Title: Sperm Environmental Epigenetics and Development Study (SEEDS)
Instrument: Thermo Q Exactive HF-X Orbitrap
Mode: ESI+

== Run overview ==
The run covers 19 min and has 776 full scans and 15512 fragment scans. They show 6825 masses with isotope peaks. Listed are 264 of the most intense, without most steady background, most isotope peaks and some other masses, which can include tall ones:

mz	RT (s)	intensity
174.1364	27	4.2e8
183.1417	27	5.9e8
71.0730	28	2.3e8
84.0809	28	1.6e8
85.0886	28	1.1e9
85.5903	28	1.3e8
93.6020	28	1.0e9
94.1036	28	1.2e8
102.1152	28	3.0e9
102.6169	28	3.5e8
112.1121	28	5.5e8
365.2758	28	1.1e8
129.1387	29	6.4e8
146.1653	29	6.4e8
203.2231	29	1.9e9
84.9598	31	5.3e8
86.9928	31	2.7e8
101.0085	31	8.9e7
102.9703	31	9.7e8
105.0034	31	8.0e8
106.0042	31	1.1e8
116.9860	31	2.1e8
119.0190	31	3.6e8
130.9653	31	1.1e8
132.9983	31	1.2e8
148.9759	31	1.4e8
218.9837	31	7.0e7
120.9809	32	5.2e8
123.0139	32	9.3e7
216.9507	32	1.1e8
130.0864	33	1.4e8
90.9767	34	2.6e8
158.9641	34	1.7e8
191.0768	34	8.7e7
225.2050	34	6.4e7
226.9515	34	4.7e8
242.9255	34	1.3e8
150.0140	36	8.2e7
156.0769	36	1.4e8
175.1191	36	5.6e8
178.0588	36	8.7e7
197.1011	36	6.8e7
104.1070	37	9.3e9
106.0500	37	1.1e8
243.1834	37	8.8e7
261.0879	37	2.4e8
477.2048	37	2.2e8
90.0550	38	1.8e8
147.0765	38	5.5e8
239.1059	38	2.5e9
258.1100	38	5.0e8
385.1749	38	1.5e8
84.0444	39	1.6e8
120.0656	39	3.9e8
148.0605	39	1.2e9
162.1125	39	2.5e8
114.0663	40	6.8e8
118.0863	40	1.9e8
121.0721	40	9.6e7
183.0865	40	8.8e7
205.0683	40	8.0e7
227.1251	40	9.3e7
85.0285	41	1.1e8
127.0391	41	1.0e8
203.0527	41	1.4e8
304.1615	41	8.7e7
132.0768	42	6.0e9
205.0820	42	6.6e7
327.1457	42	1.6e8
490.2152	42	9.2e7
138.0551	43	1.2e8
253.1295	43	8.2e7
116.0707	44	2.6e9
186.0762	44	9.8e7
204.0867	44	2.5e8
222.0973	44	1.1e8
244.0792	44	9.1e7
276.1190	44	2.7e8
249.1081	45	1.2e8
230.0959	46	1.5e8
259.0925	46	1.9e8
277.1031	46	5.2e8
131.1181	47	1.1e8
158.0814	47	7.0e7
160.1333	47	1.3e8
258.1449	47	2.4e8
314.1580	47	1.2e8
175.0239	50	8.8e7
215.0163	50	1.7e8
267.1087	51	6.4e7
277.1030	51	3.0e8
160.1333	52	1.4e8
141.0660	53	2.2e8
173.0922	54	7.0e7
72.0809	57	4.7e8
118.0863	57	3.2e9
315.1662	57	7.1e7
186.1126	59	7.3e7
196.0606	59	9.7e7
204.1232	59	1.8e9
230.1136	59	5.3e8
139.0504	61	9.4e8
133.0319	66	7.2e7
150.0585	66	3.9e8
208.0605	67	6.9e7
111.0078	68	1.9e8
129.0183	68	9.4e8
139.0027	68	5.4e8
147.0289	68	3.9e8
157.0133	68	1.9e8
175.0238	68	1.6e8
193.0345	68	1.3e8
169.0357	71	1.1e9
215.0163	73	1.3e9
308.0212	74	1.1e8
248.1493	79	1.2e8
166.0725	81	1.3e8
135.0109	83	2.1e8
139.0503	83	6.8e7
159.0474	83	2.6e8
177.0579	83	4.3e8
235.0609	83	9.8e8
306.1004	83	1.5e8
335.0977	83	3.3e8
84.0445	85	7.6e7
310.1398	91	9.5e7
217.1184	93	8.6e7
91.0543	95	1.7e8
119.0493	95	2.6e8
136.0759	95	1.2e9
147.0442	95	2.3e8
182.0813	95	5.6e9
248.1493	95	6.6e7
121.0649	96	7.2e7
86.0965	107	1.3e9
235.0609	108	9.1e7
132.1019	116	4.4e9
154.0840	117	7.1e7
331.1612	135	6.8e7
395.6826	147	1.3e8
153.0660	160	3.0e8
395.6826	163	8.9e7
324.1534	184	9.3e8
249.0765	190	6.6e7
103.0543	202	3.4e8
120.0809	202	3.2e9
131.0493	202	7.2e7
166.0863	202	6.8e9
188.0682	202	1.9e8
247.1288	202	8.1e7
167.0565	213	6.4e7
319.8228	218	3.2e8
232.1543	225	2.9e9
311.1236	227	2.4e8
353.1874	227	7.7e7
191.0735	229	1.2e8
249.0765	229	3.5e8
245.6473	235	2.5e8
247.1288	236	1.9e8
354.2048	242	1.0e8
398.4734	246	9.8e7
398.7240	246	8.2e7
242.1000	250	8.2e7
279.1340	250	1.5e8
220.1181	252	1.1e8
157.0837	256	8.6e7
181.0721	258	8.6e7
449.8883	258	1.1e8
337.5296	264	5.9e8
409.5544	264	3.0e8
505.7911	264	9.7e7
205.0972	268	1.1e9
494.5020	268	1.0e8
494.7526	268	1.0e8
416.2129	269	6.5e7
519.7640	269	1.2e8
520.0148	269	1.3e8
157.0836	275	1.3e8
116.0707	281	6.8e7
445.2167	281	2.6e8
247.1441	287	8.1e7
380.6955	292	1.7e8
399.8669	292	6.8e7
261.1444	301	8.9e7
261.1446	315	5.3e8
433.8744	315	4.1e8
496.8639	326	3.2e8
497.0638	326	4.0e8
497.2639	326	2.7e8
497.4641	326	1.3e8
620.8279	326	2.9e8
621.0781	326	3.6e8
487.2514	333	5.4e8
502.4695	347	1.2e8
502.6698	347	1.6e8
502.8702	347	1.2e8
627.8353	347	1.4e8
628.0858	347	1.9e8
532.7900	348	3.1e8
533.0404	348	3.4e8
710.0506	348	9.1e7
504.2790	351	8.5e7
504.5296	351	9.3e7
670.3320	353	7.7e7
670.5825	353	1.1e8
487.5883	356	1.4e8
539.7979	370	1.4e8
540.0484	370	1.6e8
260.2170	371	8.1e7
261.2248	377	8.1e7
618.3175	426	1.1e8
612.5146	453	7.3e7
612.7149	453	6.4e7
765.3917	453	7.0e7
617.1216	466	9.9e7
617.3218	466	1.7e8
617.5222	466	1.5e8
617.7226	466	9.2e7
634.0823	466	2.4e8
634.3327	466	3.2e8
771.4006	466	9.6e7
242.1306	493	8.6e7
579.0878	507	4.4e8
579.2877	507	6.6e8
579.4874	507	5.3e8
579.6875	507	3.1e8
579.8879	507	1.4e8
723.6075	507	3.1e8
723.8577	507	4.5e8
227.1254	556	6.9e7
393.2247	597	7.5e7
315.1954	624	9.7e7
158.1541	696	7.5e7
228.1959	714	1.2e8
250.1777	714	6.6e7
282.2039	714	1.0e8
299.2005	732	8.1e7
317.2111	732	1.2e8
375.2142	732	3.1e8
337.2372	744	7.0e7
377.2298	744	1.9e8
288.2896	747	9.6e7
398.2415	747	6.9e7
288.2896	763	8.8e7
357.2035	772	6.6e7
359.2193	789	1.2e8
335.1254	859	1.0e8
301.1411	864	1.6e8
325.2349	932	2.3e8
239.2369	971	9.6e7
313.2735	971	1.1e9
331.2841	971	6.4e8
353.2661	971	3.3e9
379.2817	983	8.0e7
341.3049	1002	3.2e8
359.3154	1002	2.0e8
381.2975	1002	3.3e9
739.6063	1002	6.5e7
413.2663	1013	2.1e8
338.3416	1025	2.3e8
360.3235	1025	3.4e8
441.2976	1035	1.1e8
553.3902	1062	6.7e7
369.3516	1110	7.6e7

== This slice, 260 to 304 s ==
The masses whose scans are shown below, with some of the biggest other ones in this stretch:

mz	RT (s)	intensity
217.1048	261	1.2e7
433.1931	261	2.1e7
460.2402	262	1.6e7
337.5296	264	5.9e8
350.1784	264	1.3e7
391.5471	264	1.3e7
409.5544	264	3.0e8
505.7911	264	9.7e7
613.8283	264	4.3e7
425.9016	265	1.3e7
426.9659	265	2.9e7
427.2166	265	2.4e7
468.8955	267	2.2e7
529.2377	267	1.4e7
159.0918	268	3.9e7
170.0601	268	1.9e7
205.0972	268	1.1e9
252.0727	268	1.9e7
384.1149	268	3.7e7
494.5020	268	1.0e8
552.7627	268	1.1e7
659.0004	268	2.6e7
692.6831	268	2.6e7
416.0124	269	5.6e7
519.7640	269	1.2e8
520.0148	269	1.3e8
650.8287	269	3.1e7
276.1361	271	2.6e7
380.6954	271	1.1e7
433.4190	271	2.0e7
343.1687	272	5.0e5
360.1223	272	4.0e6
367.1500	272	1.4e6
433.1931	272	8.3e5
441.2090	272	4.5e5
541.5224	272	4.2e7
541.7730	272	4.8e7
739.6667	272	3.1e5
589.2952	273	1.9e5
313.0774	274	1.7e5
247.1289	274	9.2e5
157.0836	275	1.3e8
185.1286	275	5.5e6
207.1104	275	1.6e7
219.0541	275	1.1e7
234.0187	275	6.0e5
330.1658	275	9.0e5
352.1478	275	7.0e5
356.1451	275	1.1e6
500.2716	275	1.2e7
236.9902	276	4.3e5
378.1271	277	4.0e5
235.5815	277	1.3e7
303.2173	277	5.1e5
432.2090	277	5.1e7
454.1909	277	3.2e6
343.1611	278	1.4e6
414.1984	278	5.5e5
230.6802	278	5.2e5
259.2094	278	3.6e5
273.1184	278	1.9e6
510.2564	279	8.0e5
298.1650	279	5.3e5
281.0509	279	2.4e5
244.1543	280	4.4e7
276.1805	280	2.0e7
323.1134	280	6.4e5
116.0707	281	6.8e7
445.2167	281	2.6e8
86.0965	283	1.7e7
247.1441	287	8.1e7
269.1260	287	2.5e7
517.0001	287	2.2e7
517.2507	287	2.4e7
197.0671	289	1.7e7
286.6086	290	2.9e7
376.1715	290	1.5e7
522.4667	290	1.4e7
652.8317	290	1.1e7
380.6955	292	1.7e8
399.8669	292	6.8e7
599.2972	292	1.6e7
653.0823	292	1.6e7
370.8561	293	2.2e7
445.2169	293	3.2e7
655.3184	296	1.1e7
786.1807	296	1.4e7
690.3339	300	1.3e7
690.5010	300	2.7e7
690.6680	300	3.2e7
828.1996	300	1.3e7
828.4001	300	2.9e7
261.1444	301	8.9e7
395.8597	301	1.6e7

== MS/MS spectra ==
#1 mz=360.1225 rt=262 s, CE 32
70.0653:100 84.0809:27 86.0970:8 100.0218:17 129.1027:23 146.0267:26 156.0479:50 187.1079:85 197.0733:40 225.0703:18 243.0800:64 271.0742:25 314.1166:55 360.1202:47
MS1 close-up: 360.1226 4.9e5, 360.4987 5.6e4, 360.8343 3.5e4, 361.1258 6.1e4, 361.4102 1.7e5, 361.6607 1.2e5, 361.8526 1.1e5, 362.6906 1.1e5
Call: Fragment formulas: 314.1166 C13H20N3O4S+, 243.0800 C10H15N2O3S+, 187.1079 C8H15N2O3+, 156.0479 C7H10NOS+, 84.0809 C5H10N+, 70.0653 C4H8N+. C14H22N3O6S+; most likely C14H21N3O6S as [M+H]+. No structure assigned.

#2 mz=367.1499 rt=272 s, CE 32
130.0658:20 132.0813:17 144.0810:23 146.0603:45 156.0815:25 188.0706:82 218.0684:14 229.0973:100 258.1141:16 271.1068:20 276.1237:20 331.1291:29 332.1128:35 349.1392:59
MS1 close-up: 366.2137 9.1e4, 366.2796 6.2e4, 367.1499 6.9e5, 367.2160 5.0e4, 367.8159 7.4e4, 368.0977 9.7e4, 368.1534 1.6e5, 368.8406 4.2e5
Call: Fragment formulas: 332.1128 C17H18NO6+, 229.0973 C13H13N2O2+, 188.0706 C11H10NO2+, 156.0815 C11H10N+, 146.0603 C9H8NO+, 144.0810 C10H10N+. Formula C17H22N2O7, ion [M+H]+. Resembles 1-beta-D-Glucopyranosyl-L-tryptophan (NC(Cc1cn(C2OC(CO)C(O)C(O)C2O)c2ccccc12)C(=O)O) but not peak for peak; possibly an isomer.

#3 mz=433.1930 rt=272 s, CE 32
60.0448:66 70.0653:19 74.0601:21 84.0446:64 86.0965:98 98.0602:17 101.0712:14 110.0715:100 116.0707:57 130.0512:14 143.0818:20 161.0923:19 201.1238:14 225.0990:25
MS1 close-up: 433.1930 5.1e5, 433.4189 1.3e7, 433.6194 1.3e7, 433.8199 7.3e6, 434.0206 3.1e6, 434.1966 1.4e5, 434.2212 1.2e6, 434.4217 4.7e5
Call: C17H29N4O9+; most likely C17H28N4O9 as [M+H]+. No structure assigned.

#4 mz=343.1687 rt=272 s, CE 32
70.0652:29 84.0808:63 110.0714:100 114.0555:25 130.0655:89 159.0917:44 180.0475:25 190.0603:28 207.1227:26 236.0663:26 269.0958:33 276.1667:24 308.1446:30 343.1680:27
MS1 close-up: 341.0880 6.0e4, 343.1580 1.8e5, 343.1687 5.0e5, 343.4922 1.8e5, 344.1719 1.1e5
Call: Small ions: 159.0917 C10H11N2+, 130.0655 C9H8N+, 110.0714 C5H8N3+, 84.0808 C5H10N+, 70.0652 C4H8N+. No formula scored well. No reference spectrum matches.

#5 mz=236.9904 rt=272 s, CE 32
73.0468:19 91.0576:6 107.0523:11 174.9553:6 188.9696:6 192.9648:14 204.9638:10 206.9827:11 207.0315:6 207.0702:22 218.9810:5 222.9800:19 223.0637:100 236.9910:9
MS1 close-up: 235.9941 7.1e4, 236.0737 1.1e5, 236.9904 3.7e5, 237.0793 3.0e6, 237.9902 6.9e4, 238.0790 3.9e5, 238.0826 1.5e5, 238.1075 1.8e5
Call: Likely siloxane background ion. The spectrum may be mixed.

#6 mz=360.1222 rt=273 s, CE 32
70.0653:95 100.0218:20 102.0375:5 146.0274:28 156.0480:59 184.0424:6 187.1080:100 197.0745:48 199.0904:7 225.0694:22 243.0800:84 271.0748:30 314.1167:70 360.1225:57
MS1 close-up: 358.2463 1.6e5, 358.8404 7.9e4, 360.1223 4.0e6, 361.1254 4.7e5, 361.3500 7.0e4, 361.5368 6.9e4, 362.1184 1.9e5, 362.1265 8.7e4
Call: Assigned ions: 243.0800 C10H15N2O3S+, 187.1080 C8H15N2O3+, 70.0653 C4H8N+. C14H22N3O6S+; most likely C14H21N3O6S as [M+H]+. No structure assigned.

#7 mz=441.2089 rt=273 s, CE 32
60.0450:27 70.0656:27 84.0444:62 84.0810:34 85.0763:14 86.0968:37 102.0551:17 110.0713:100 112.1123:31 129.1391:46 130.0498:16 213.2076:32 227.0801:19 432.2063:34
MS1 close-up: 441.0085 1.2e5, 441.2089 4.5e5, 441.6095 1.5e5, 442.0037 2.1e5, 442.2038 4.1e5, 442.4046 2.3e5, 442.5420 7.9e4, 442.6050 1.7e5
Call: Small ions: 129.1391 C7H17N2+, 110.0713 C5H8N3+, 86.0968 C5H12N+, 84.0810 C5H10N+, 84.0444 C4H6NO+. No formula scored well. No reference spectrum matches.

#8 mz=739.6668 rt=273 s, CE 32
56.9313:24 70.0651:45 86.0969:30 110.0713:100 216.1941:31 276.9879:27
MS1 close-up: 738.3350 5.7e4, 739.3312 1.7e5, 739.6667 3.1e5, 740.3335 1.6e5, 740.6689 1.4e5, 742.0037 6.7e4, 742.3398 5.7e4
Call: Small ions: 110.0713 C5H8N3+, 86.0969 C5H12N+, 70.0651 C4H8N+. No formula scored well. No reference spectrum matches. The spectrum may be mixed.

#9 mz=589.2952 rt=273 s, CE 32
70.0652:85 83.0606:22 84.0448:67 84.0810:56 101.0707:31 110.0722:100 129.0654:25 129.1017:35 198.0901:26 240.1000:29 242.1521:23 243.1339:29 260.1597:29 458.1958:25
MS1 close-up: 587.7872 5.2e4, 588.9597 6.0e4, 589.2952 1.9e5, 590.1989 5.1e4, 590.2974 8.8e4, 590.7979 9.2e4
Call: Fragment formulas: 129.1017 C6H13N2O+, 110.0722 C5H8N3+, 101.0707 C4H9N2O+, 84.0810 C5H10N+, 84.0448 C4H6NO+, 70.0652 C4H8N+. C23H41N8O10+; most likely C23H40N8O10 as [M+H]+. No structure assigned.

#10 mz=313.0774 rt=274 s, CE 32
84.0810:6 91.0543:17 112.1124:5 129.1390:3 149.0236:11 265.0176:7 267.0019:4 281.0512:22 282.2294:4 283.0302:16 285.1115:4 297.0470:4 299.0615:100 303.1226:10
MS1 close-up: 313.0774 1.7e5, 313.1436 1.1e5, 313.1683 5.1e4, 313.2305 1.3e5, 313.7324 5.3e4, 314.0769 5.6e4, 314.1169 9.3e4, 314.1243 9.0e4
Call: Small ions: 112.1124 C7H14N+, 91.0543 C7H7+, 84.0810 C5H10N+. No formula scored well. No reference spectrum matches. The spectrum may be mixed.

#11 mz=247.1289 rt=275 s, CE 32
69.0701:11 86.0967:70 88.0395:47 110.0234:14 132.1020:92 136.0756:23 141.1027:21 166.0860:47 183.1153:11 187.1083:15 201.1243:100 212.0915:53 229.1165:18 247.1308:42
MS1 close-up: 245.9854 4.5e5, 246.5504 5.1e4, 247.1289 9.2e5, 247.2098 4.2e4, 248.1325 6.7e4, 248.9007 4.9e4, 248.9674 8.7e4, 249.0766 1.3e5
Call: Losses from the precursor: H2O + NH3 to 212.0915, CH2O2 to 201.1243, C2H4O2 to 187.1083. Fragment formulas: 212.0915 C10H14NO4+, 201.1243 C9H17N2O3+, 132.1020 C6H14NO2+, 86.0967 C5H12N+. Tentatively aspartylleucine, CC(C)CC(NC(=O)C(N)CC(=O)O)C(=O)O or a related isomer (C10H18N2O5, [M+H]+). Likely class: Carboxylic acids and derivatives.

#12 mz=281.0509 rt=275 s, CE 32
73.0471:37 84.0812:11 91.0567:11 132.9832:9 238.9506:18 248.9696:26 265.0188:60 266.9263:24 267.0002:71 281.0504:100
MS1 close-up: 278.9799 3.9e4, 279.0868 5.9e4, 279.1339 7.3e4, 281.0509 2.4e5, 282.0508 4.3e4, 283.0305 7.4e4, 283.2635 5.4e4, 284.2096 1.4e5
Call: Likely siloxane background ion. A better scan would help confirm this.

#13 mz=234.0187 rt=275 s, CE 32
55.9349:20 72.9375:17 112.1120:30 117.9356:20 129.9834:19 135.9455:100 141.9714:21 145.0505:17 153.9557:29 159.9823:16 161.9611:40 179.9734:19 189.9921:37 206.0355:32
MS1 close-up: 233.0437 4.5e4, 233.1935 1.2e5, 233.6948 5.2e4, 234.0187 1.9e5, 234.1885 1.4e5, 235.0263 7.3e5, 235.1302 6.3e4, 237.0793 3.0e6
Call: Likely inorganic or metal-containing ion. The spectrum may be mixed.

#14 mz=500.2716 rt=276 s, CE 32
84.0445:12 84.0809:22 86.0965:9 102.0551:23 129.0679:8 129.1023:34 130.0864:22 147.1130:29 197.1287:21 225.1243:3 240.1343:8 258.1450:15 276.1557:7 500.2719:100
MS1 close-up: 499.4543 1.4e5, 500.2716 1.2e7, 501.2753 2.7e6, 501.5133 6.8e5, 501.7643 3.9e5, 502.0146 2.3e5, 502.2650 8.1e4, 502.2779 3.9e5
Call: Fragment formulas: 147.1130 C6H15N2O2+, 129.1023 C6H13N2O+. C22H38N5O8+; most likely C22H37N5O8 as [M+H]+. No structure assigned.

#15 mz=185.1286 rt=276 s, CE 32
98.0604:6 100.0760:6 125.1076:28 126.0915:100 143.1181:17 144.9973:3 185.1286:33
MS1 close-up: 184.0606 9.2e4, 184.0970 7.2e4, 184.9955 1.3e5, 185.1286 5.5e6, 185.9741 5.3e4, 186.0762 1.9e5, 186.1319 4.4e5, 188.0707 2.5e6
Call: Ion formula C9H17N2O2+; adduct and structure open.

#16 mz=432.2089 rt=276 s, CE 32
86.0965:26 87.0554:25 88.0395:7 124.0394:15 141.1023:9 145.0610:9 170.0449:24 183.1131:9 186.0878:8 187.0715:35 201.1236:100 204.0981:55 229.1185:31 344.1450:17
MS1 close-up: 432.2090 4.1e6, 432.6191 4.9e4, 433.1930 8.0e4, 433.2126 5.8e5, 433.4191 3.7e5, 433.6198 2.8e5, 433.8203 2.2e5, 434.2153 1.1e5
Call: Peaks explained: 229.1185 C10H17N2O4+, 204.0981 C7H14N3O4+, 201.1236 C9H17N2O3+, 187.0715 C7H11N2O4+, 87.0554 C3H7N2O+, 86.0965 C5H12N+. C17H30N5O8+; most likely C17H29N5O8 as [M+H]+. No structure assigned. Likely class: Polypeptides.

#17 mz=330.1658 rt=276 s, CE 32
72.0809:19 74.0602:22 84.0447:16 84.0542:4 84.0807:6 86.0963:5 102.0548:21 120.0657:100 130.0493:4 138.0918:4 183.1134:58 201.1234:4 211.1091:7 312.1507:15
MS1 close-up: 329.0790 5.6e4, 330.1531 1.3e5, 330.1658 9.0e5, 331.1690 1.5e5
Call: Fragments: 183.1134 C9H15N2O2+, 120.0657 C4H10NO3+, 74.0602 C3H8NO+. Ion formula C14H24N3O6+; adduct and structure open.

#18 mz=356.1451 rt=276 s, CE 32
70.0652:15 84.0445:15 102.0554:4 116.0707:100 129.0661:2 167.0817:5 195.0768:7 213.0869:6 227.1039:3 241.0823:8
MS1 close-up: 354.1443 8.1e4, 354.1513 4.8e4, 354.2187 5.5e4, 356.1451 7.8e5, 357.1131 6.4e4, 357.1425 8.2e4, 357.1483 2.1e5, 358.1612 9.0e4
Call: Assigned product ions: 116.0707 C5H10NO2+, 84.0445 C4H6NO+. C15H22N3O7+; most likely C15H21N3O7 as [M+H]+. No structure assigned.
Structure candidates, most likely first: Glu-Glu-Pro, NC(CCC(=O)O)C(=O)NC(CCC(=O)O)C(=O)N1CCCC1C(=O)O as [M+H-H2O]+: 0.18; O=C(O)CCC(NC(=O)C1CCC(=O)N1)C(=O)N1CCCC1C(=O)O as [M+H]+ (in silico): 0.13; something else: 0.69

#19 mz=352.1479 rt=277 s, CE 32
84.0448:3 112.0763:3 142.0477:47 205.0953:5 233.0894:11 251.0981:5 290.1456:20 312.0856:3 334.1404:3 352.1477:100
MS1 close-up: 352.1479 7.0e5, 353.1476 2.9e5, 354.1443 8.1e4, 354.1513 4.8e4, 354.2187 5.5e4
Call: Peaks explained: 233.0894 C10H14N2NaO3+, 142.0477 C4H9NNaO3+. C14H23N3NaO6+; most likely C14H23N3O6 as [M+Na]+. No structure assigned.

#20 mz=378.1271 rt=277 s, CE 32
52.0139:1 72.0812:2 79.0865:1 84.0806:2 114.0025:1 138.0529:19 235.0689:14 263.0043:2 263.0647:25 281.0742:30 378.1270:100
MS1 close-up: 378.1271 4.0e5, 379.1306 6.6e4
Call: Fragment formulas: 281.0742 C10H14N2NaO6+, 263.0647 C10H12N2NaO5+, 235.0689 C9H12N2NaO4+, 138.0529 C5H9NNaO2+, 84.0806 C5H10N+, 72.0812 C4H10N+. C15H21N3NaO7+; most likely C15H21N3O7 as [M+Na]+. No structure assigned.
Structure candidates for C15H21N3O7 [M+Na]+, most likely first: O=C(O)CCC(NC(=O)C1CCC(=O)N1)C(=O)N1CCCC1C(=O)O (in silico): 0.20; something else: 0.80

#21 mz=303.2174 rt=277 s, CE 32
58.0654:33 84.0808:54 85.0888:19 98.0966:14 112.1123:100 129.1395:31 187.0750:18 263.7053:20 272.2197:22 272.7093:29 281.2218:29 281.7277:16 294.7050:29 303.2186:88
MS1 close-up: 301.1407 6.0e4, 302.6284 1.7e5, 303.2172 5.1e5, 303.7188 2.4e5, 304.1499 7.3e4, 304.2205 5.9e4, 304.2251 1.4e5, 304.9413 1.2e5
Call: Small ions: 112.1123 C7H14N+, 98.0966 C6H12N+, 84.0808 C5H10N+, 58.0654 C3H8N+. No formula scored well. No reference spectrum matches.

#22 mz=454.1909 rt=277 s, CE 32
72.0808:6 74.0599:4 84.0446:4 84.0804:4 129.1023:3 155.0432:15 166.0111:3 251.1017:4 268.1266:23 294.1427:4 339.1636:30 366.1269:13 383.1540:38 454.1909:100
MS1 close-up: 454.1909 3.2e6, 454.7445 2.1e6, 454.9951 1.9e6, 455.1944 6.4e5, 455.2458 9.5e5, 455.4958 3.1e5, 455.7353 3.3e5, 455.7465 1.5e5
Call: Elutes with scan 16, and together they fit one molecule, C17H29N5O8, as [M+H]+ there and [M+Na]+ here. The ion is then C17H29N5NaO8+.

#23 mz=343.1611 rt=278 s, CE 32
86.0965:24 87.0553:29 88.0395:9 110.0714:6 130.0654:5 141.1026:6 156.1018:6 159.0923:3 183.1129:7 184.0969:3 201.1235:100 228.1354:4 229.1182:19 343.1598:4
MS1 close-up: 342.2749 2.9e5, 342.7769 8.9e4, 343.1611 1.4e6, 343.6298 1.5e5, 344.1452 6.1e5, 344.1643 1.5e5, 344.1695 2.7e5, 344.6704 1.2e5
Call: Fragment formulas: 201.1235 C9H17N2O3+, 87.0553 C3H7N2O+. Ion formula probably C14H23N4O6+.

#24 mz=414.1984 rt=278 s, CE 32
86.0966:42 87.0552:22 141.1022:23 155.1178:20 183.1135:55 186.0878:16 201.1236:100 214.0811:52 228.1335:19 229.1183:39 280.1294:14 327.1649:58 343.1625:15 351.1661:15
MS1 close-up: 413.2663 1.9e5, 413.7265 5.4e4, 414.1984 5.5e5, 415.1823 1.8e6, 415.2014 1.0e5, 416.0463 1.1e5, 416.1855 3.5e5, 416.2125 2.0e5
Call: Ion formula C17H28N5O7+; adduct and structure open.

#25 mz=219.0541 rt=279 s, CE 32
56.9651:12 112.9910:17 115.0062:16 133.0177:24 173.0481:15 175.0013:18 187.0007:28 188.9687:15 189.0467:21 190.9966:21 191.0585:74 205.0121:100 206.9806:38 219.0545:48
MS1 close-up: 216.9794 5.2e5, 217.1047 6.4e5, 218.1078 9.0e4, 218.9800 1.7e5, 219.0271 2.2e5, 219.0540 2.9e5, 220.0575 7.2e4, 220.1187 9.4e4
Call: Losses from the precursor: CO to 191.0585. No formula scored well. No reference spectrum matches. The spectrum may be mixed.

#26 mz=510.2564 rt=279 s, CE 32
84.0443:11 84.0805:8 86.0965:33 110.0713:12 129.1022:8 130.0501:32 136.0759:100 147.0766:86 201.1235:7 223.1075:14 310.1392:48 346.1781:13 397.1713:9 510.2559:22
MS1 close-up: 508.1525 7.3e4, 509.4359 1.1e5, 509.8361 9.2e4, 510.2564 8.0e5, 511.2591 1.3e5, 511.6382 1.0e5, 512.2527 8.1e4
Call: Assigned product ions: 310.1392 C14H20N3O5+, 223.1075 C11H15N2O3+, 147.0766 C5H11N2O3+, 136.0759 C8H10NO+, 130.0501 C5H8NO3+, 86.0965 C5H12N+. C23H36N5O8+; most likely C23H35N5O8 as [M+H]+. No structure assigned.
Structure candidates for C23H35N5O8 [M+H]+, most likely first: CCC(C)C(N)C(=O)NC(CO)C(=O)NC(Cc1ccc(O)cc1)C(=O)NC(CCC(N)=O)C(=O)O (in silico): 0.13; something else: 0.87

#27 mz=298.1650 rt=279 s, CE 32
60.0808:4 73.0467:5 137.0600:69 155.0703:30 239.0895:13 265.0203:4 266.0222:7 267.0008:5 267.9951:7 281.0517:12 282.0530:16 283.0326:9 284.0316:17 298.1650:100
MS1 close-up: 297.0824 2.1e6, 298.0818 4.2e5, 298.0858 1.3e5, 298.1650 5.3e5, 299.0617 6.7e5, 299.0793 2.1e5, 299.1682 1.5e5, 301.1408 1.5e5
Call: Ion formula C15H24NO5+; adduct and structure open. A better scan would help confirm this. The spectrum may be mixed.

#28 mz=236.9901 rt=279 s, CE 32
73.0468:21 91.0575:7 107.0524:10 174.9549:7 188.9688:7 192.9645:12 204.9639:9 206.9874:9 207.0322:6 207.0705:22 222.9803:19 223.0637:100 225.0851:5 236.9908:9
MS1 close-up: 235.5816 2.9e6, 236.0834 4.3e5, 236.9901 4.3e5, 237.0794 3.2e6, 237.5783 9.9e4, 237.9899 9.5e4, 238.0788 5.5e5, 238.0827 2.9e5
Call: Likely siloxane background ion. The spectrum may be mixed.

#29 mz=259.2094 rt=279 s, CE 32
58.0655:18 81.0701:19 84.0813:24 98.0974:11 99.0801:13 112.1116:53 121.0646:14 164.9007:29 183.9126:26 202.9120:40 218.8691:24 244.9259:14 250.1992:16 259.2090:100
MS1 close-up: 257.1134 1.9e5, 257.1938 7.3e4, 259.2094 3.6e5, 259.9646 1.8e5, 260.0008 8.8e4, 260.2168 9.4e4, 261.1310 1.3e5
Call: Small ions: 99.0801 C6H11O+, 58.0655 C3H8N+. No formula scored well. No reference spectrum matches.

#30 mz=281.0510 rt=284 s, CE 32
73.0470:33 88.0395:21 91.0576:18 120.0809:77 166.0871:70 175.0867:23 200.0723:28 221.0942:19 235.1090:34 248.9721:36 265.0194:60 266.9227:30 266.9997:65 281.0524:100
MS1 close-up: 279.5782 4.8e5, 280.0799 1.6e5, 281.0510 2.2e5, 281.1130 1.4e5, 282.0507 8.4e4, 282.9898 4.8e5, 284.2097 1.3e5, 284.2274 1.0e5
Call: Likely siloxane background ion. A better scan would help confirm this.

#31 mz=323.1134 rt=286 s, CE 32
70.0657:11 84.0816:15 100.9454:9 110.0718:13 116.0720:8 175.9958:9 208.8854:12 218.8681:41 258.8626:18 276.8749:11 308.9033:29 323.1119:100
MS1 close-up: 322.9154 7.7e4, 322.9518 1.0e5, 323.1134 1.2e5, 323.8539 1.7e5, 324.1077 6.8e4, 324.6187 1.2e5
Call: Small ions: 110.0718 C5H8N3+, 70.0657 C4H8N+. No formula scored well. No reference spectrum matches. The spectrum may be mixed.

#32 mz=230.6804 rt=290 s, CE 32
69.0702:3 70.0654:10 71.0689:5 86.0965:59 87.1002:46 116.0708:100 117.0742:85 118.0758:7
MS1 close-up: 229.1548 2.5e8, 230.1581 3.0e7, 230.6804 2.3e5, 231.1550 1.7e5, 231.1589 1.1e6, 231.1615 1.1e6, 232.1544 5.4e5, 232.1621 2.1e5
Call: No formula scored well. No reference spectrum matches. The spectrum may be mixed.

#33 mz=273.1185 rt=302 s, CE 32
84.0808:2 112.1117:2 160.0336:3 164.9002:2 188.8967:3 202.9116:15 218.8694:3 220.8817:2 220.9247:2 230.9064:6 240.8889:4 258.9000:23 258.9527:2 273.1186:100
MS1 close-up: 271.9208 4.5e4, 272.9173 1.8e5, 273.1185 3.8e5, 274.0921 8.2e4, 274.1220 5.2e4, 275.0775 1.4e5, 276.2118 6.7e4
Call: Small ions: 84.0808 C5H10N+. No formula scored well. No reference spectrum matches.

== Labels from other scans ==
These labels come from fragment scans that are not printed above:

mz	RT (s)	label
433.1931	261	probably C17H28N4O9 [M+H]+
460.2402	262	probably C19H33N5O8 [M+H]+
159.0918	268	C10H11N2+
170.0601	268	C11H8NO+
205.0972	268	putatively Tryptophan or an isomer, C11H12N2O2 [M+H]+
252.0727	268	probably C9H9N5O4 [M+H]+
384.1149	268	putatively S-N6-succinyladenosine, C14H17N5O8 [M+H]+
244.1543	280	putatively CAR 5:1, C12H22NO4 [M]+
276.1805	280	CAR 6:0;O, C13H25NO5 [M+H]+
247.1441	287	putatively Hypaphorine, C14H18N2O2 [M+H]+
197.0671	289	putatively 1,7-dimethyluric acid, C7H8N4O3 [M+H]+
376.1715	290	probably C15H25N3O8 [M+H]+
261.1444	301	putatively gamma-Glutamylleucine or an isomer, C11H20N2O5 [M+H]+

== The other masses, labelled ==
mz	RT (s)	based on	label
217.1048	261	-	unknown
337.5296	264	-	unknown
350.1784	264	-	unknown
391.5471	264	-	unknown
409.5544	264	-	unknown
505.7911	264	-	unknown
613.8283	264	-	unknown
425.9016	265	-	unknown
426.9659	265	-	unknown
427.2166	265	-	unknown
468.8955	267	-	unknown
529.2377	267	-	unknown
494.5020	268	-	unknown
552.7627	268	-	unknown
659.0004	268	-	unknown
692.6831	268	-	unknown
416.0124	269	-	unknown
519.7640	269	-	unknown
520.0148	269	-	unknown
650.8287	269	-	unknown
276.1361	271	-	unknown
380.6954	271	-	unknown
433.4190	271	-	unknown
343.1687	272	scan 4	unknown
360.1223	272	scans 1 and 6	probably C14H21N3O6S [M+H]+
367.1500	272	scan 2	tentatively 1-beta-D-Glucopyranosyl-L-tryptophan or an isomer, C17H22N2O7 [M+H]+
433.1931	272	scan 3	probably C17H28N4O9 [M+H]+
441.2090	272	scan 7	unknown
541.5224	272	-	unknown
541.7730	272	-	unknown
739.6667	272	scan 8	unknown
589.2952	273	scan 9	probably C23H40N8O10 [M+H]+
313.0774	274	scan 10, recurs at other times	unknown (perhaps background, or a peak's tail)
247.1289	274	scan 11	tentatively aspartylleucine or an isomer, C10H18N2O5 [M+H]+
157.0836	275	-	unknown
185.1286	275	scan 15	C9H17N2O2+
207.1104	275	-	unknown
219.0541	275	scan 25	unknown
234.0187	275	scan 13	probably an inorganic or metal-containing ion
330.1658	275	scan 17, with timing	probably [M+H]+ of the molecule that gives 352.1478 (C14H23N3O6)
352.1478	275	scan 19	probably C14H23N3O6 [M+Na]+
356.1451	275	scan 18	probably C15H21N3O7 [M+H]+
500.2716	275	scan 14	probably C22H37N5O8 [M+H]+
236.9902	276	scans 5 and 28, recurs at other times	probably a siloxane background ion (perhaps background, or a peak's tail)
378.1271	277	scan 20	probably C15H21N3O7 [M+Na]+
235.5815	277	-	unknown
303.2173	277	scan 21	unknown
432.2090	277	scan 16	probably C17H29N5O8 [M+H]+
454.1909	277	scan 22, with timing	probably [M+Na]+ of the molecule that gives 432.2090 (C17H29N5O8)
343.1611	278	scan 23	tentatively C14H23N4O6+
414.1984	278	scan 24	C17H28N5O7+
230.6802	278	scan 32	unknown
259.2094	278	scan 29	unknown
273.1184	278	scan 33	unknown
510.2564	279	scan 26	probably C23H35N5O8 [M+H]+
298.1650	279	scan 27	probably C15H24NO5+ (the spectrum may be mixed)
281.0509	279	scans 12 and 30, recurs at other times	probably a siloxane background ion (perhaps background, or a peak's tail)
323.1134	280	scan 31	unknown
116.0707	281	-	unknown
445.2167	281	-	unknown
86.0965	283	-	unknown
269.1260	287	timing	probably [M+Na]+ of the molecule that gives 247.1441 (putatively Hypaphorine)
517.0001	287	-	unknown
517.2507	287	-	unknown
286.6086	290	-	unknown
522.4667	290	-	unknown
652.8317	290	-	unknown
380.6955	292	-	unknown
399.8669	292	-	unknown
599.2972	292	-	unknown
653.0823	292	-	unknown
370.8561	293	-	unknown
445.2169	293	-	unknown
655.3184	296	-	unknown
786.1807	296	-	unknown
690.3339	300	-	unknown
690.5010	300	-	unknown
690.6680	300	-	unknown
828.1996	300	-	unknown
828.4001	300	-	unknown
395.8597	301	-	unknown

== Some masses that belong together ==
- At 275 s, 2 masses probably come from one molecule, C14H23N3O6: 352.1478 [M+Na]+ and 330.1658 [M+H]+.
- At 277 s, 2 masses probably come from one molecule, C17H29N5O8: 432.2090 [M+H]+ and 454.1909 [M+Na]+.
- At 287 s, 2 masses probably come from one molecule, putatively Hypaphorine (C14H18N2O2): 247.1441 [M+H]+ and 269.1260 [M+Na]+.